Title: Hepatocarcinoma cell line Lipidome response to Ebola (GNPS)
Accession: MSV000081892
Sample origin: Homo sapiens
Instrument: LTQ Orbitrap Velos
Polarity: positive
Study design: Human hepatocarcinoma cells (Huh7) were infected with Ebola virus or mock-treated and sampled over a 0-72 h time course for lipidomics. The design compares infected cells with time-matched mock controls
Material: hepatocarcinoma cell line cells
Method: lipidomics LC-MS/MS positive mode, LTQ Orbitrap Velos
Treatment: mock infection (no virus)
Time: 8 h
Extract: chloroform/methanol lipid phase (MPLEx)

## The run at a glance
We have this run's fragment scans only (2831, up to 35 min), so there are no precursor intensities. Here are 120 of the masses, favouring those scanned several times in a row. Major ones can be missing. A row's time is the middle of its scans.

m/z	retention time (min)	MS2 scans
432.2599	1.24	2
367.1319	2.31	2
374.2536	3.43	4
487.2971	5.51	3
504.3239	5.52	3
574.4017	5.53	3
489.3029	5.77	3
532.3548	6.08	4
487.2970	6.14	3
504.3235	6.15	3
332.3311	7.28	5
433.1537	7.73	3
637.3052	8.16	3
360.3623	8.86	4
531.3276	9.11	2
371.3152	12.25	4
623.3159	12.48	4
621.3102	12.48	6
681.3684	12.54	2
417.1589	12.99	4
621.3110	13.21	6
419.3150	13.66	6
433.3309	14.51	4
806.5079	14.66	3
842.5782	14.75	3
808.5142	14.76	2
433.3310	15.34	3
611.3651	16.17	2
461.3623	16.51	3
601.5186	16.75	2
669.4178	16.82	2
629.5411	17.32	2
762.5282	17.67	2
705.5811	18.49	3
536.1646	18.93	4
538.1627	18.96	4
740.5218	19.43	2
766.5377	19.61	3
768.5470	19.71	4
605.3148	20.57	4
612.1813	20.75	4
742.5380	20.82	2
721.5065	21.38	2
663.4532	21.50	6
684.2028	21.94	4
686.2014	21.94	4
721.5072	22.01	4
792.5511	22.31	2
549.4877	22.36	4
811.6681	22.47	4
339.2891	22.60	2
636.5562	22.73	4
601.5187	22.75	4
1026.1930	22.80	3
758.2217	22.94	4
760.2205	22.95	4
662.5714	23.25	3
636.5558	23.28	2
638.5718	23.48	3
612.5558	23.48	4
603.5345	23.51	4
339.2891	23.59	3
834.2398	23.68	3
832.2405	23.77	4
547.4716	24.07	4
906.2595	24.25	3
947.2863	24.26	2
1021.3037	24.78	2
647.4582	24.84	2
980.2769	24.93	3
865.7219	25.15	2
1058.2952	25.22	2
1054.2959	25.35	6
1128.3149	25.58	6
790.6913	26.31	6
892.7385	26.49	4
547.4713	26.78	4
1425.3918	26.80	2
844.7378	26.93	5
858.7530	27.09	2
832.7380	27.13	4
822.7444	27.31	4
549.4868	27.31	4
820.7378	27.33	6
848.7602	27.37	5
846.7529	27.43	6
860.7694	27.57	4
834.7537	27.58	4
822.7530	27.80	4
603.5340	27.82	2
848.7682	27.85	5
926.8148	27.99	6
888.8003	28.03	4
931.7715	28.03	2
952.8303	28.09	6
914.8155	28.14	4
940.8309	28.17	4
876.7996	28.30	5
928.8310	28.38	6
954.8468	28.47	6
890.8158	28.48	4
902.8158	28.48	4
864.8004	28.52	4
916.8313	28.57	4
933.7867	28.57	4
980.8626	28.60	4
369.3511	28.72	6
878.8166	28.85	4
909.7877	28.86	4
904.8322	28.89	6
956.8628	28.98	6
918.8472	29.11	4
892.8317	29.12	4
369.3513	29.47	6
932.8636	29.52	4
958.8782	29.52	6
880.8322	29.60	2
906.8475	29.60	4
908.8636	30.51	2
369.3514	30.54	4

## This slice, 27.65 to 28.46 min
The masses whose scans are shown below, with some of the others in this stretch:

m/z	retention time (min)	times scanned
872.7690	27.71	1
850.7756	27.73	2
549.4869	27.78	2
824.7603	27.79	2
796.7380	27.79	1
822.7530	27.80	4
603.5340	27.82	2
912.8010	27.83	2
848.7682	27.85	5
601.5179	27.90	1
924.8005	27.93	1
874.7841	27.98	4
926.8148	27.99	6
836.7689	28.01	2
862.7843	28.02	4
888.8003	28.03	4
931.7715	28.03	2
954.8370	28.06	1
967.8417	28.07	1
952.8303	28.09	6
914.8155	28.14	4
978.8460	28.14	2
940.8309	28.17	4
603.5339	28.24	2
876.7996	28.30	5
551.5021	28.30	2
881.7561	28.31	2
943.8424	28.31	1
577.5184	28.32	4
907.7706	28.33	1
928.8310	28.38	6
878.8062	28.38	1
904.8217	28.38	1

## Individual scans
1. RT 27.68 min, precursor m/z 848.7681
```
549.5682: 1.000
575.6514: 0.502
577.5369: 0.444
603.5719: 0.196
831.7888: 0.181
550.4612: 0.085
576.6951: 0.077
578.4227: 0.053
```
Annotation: Best ion formula, uncertain: C53H102NO6+. This scan alone may not settle the call.

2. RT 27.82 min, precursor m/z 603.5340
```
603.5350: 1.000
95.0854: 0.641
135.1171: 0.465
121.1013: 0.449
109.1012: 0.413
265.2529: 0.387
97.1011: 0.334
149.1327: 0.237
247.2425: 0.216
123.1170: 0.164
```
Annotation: Ion formula C39H71O4+; adduct and structure open. Likely class: Glycerolipids.
Assigned peaks: 95.0854 = C7H11+; 97.1011 = C7H13+; 109.1012 = C8H13+; 121.1013 = C9H13+; 123.1170 = C9H15+; 135.1171 = C10H15+; 149.1327 = C11H17+; 247.2425 = C18H31+; 265.2529 = C18H33O+; 603.5350 = C39H71O4+ precursor

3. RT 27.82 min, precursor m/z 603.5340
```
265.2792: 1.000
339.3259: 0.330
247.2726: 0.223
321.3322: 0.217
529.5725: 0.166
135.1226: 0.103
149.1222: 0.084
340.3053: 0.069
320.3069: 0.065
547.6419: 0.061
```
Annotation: Best ion formula, uncertain: C39H71O4+.

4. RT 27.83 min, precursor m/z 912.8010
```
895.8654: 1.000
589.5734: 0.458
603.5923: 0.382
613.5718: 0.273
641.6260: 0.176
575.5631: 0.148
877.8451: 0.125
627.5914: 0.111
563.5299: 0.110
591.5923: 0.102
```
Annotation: Best ion formula, uncertain: C58H106NO6+.

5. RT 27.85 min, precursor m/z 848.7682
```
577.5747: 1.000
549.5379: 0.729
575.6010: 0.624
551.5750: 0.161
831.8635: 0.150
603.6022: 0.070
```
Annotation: Ion formula C53H102NO6+; adduct and structure open. This scan alone may not settle the call.

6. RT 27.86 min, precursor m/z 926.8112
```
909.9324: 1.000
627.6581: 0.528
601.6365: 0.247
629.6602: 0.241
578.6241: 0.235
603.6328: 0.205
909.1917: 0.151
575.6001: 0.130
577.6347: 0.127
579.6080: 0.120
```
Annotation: Best ion formula, uncertain: C59H108NO6+. This scan alone may not settle the call.

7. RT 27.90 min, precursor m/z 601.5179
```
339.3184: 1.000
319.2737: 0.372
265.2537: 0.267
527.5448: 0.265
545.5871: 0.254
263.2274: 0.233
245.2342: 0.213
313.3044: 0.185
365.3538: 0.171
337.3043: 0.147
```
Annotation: Best ion formula, uncertain: C39H69O4+. This scan alone may not settle the call. Much of the strong signal is not assigned to this ion.

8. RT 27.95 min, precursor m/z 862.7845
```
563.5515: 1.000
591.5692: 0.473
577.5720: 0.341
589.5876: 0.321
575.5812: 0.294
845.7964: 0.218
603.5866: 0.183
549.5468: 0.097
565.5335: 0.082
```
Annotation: Best ion formula, uncertain: C54H104NO6+. This scan alone may not settle the call.

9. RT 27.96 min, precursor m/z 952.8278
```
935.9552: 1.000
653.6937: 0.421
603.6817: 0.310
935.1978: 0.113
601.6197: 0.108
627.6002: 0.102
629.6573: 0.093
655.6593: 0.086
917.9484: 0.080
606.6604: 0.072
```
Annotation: Best ion formula, uncertain: C61H110NO6+. This scan alone may not settle the call. Much of the strong signal is not assigned to this ion.

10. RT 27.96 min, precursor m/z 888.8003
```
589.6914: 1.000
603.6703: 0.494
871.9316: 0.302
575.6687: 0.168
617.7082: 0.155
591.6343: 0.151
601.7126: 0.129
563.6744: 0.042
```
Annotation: Best ion formula, uncertain: C56H106NO6+. This scan alone may not settle the call.

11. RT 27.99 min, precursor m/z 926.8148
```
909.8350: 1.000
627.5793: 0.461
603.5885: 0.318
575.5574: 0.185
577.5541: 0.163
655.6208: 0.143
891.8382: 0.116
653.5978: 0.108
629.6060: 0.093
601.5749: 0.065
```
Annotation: Best ion formula, uncertain: C59H108NO6+.

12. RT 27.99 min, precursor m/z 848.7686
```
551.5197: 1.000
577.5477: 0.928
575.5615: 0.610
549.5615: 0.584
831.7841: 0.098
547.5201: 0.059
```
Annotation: Ion formula C53H102NO6+; adduct and structure open. This scan alone may not settle the call.

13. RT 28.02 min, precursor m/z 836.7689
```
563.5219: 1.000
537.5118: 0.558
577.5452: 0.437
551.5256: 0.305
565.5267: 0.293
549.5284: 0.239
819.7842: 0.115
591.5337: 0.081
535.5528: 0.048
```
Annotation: Ion formula C52H102NO6+; adduct and structure open. This scan alone may not settle the call.

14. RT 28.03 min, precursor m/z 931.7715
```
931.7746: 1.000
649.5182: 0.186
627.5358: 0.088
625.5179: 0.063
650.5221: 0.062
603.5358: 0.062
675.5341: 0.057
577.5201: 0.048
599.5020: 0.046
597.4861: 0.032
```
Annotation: Ion C59H104NaO6+, likely [M+Na]+ of C59H104O6; structure open. Likely class: Glycerolipids.
Assigned peaks: 577.5201 = C37H69O4+; 603.5358 = C39H71O4+; 627.5358 = C41H71O4+; 675.5341 = C43H72NaO4+; 931.7746 = C59H104NaO6+ precursor

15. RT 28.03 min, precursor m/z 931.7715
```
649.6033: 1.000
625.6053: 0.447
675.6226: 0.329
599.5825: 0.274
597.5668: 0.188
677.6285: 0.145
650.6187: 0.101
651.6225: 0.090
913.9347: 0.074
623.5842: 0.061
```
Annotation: Best ion formula, uncertain: C59H104NaO6+. This scan alone may not settle the call.

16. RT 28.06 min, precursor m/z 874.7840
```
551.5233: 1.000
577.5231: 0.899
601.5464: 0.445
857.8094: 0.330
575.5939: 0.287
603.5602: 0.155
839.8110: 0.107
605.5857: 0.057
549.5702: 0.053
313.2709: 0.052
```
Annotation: Best ion formula, uncertain: C55H104NO6+.

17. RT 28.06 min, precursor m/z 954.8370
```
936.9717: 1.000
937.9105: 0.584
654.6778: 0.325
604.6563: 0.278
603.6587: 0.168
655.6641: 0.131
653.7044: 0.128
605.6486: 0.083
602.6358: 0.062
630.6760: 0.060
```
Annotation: Best ion formula, uncertain: C61H110NO6+. The selected precursor is its M+2 isotope peak.

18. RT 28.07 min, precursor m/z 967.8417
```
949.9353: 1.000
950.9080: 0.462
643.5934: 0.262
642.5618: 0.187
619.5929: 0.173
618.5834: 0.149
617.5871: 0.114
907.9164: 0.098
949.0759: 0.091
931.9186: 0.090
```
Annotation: Best ion formula, uncertain: C61H111N2O6+. This ion alone may not settle the call.

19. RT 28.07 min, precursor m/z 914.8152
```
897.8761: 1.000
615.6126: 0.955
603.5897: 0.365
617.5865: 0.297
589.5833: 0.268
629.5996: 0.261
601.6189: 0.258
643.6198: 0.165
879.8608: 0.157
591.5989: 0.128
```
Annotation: Best ion formula, uncertain: C58H108NO6+.

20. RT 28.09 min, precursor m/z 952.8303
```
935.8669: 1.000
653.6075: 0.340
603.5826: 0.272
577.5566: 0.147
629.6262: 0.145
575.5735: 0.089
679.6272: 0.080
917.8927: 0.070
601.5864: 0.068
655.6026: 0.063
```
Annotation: Best ion formula, uncertain: C61H110NO6+. This scan alone may not settle the call. Much of the strong signal is not assigned to this ion.

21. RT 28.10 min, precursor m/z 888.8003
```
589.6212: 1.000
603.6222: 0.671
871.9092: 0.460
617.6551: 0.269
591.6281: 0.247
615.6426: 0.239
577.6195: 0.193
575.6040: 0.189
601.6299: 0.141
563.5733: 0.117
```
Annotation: Best ion formula, uncertain: C56H106NO6+.

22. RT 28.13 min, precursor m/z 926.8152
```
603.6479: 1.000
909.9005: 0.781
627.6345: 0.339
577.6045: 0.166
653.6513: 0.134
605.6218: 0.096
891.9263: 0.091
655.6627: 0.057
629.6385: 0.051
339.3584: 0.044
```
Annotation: Appears at about the same time as scan 14, and together they fit one molecule, C59H104O6, as [M+Na]+ there and [M+NH4]+ here. That would make the ion C59H108NO6+.

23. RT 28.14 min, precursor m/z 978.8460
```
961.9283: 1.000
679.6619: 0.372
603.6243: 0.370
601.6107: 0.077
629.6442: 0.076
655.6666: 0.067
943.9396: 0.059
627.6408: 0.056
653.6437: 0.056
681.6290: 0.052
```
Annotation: Ion formula C63H112NO6+; adduct and structure open. This scan alone may not settle the call. Much of the strong signal is not assigned to this ion.

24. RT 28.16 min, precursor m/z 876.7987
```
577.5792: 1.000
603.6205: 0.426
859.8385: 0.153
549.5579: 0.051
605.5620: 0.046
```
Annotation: Best ion formula, uncertain: C55H106NO6+. This scan alone may not settle the call.

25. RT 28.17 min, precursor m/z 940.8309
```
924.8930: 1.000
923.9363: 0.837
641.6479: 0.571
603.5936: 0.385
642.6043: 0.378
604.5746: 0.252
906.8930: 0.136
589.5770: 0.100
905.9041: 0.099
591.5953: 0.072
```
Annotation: Best ion formula, uncertain: C60H110NO6+. Much of the strong signal is not assigned to this ion.

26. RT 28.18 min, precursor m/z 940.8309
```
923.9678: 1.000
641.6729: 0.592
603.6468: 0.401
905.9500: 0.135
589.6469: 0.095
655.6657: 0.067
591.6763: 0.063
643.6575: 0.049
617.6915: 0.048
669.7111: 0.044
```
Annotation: Best ion formula, uncertain: C60H110NO6+. Much of the strong signal is not assigned to this ion.

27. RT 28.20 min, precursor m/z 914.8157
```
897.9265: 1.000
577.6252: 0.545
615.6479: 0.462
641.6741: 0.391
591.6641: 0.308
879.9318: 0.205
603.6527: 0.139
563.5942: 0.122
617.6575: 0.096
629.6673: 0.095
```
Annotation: Ion formula C58H108NO6+; adduct and structure open. This scan alone may not settle the call.

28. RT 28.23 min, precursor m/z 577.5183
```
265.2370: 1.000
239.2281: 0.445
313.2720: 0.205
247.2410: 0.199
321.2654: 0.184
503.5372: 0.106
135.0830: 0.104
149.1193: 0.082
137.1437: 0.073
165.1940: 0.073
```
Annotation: Best ion formula, uncertain: C37H69O4+.

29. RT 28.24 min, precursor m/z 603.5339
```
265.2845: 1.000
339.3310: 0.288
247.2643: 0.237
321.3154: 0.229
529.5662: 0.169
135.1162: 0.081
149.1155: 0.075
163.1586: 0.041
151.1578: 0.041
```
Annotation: Best ion formula, uncertain: C39H71O4+.

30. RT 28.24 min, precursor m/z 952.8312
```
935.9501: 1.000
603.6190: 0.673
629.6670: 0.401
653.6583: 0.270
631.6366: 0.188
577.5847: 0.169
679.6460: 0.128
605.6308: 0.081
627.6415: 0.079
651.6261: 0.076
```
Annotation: Best ion formula, uncertain: C61H110NO6+.

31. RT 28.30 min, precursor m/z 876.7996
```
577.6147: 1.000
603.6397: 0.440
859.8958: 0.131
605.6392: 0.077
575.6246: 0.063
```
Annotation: Ion formula C55H106NO6+; adduct and structure open. Likely class: Glycerolipids. This scan alone may not settle the call.

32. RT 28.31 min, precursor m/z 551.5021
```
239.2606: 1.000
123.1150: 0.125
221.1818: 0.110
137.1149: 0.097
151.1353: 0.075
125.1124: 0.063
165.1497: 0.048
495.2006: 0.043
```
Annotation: Best ion formula, uncertain: C35H67O4+. This scan alone may not settle the call.

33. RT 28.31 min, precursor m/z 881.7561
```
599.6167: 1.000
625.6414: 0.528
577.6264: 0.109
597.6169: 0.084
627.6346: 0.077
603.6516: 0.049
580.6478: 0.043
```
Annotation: Ion formula C55H102NaO6+; adduct and structure open. This scan alone may not settle the call.

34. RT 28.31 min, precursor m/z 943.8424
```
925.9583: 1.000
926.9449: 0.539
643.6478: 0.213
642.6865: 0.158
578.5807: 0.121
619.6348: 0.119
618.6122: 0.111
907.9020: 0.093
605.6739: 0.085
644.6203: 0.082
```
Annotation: Best ion formula, uncertain: C59H111N2O6+. This ion alone may not settle the call. Much of the strong signal is not assigned to this ion.

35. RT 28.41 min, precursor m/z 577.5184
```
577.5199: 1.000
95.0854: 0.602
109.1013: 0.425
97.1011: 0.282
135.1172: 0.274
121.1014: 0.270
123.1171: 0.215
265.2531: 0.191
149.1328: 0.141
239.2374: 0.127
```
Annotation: Ion formula C37H69O4+; adduct and structure open. Likely class: Glycerolipids.
Assigned peaks: 95.0854 = C7H11+; 97.1011 = C7H13+; 109.1013 = C8H13+; 121.1014 = C9H13+; 123.1171 = C9H15+; 135.1172 = C10H15+; 149.1328 = C11H17+; 239.2374 = C16H31O+; 265.2531 = C18H33O+; 577.5199 = C37H69O4+ precursor

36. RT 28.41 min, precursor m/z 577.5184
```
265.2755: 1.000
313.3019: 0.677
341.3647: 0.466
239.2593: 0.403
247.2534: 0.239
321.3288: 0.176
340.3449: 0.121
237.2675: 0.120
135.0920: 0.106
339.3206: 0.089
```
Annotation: Ion formula C37H69O4+; adduct and structure open. This scan alone may not settle the call.

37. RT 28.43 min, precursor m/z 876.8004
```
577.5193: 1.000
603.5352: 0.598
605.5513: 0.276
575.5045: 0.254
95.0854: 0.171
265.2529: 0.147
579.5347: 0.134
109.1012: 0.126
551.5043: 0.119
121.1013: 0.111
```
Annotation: Level 3: TG 52:2 | C55H102O6 | [M+NH4]+. Only the total of carbons and double bonds is known.
Assigned peaks: 95.0854 = C7H11+; 109.1012 = C8H13+; 121.1013 = C9H13+; 265.2529 = C18H33O+; 551.5043 = C35H67O4+; 575.5045 = C37H67O4+; 577.5193 = C37H69O4+; 579.5347 = C37H71O4+; 603.5352 = C39H71O4+; 605.5513 = C39H73O4+

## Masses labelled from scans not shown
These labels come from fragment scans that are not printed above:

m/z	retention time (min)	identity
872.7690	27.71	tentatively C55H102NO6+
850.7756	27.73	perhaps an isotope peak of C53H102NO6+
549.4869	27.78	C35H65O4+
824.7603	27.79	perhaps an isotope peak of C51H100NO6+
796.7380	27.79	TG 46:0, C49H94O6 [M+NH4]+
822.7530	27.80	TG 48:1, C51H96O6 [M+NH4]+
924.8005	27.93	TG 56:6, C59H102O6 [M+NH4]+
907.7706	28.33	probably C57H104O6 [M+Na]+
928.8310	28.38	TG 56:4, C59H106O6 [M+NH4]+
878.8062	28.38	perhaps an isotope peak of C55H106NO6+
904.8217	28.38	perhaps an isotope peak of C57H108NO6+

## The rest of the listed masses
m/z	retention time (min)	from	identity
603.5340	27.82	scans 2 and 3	C39H71O4+
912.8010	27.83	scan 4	tentatively C58H106NO6+
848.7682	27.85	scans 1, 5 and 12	tentatively C53H102NO6+
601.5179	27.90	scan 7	tentatively C39H69O4+ (the spectrum may be mixed)
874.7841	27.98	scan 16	tentatively C55H104NO6+
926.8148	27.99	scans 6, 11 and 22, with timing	probably [M+NH4]+ of the molecule that gives 931.7715 (C59H104O6)
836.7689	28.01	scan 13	probably C52H102NO6+
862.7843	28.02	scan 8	tentatively C54H104NO6+
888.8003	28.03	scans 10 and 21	tentatively C56H106NO6+
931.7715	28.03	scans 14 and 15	probably C59H104O6 [M+Na]+
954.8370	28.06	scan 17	perhaps an isotope peak of C61H110NO6+
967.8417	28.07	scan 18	tentatively C61H111N2O6+
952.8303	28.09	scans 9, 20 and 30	tentatively C61H110NO6+ (the spectrum may be mixed)
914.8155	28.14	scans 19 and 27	tentatively C58H108NO6+
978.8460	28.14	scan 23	probably C63H112NO6+ (the spectrum may be mixed)
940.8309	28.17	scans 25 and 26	tentatively C60H110NO6+ (the spectrum may be mixed)
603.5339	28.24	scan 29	tentatively C39H71O4+
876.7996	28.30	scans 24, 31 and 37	TG 52:2, C55H102O6 [M+NH4]+
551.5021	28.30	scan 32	tentatively C35H67O4+
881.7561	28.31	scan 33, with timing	probably [M+Na]+ of the molecule that gives 876.7996 (TG 52:2)
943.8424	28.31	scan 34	tentatively C59H111N2O6+ (the spectrum may be mixed)
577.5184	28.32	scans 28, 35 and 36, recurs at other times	tentatively C37H69O4+ (perhaps background, or a peak's tail)

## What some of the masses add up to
- At 28.03 min, 2 masses probably come from one molecule, C59H104O6: 931.7715 [M+Na]+ and 926.8148 [M+NH4]+.
- At 28.30 min, 2 masses probably come from one molecule, TG 52:2 (C55H102O6): 876.7996 [M+NH4]+ and 881.7561 [M+Na]+.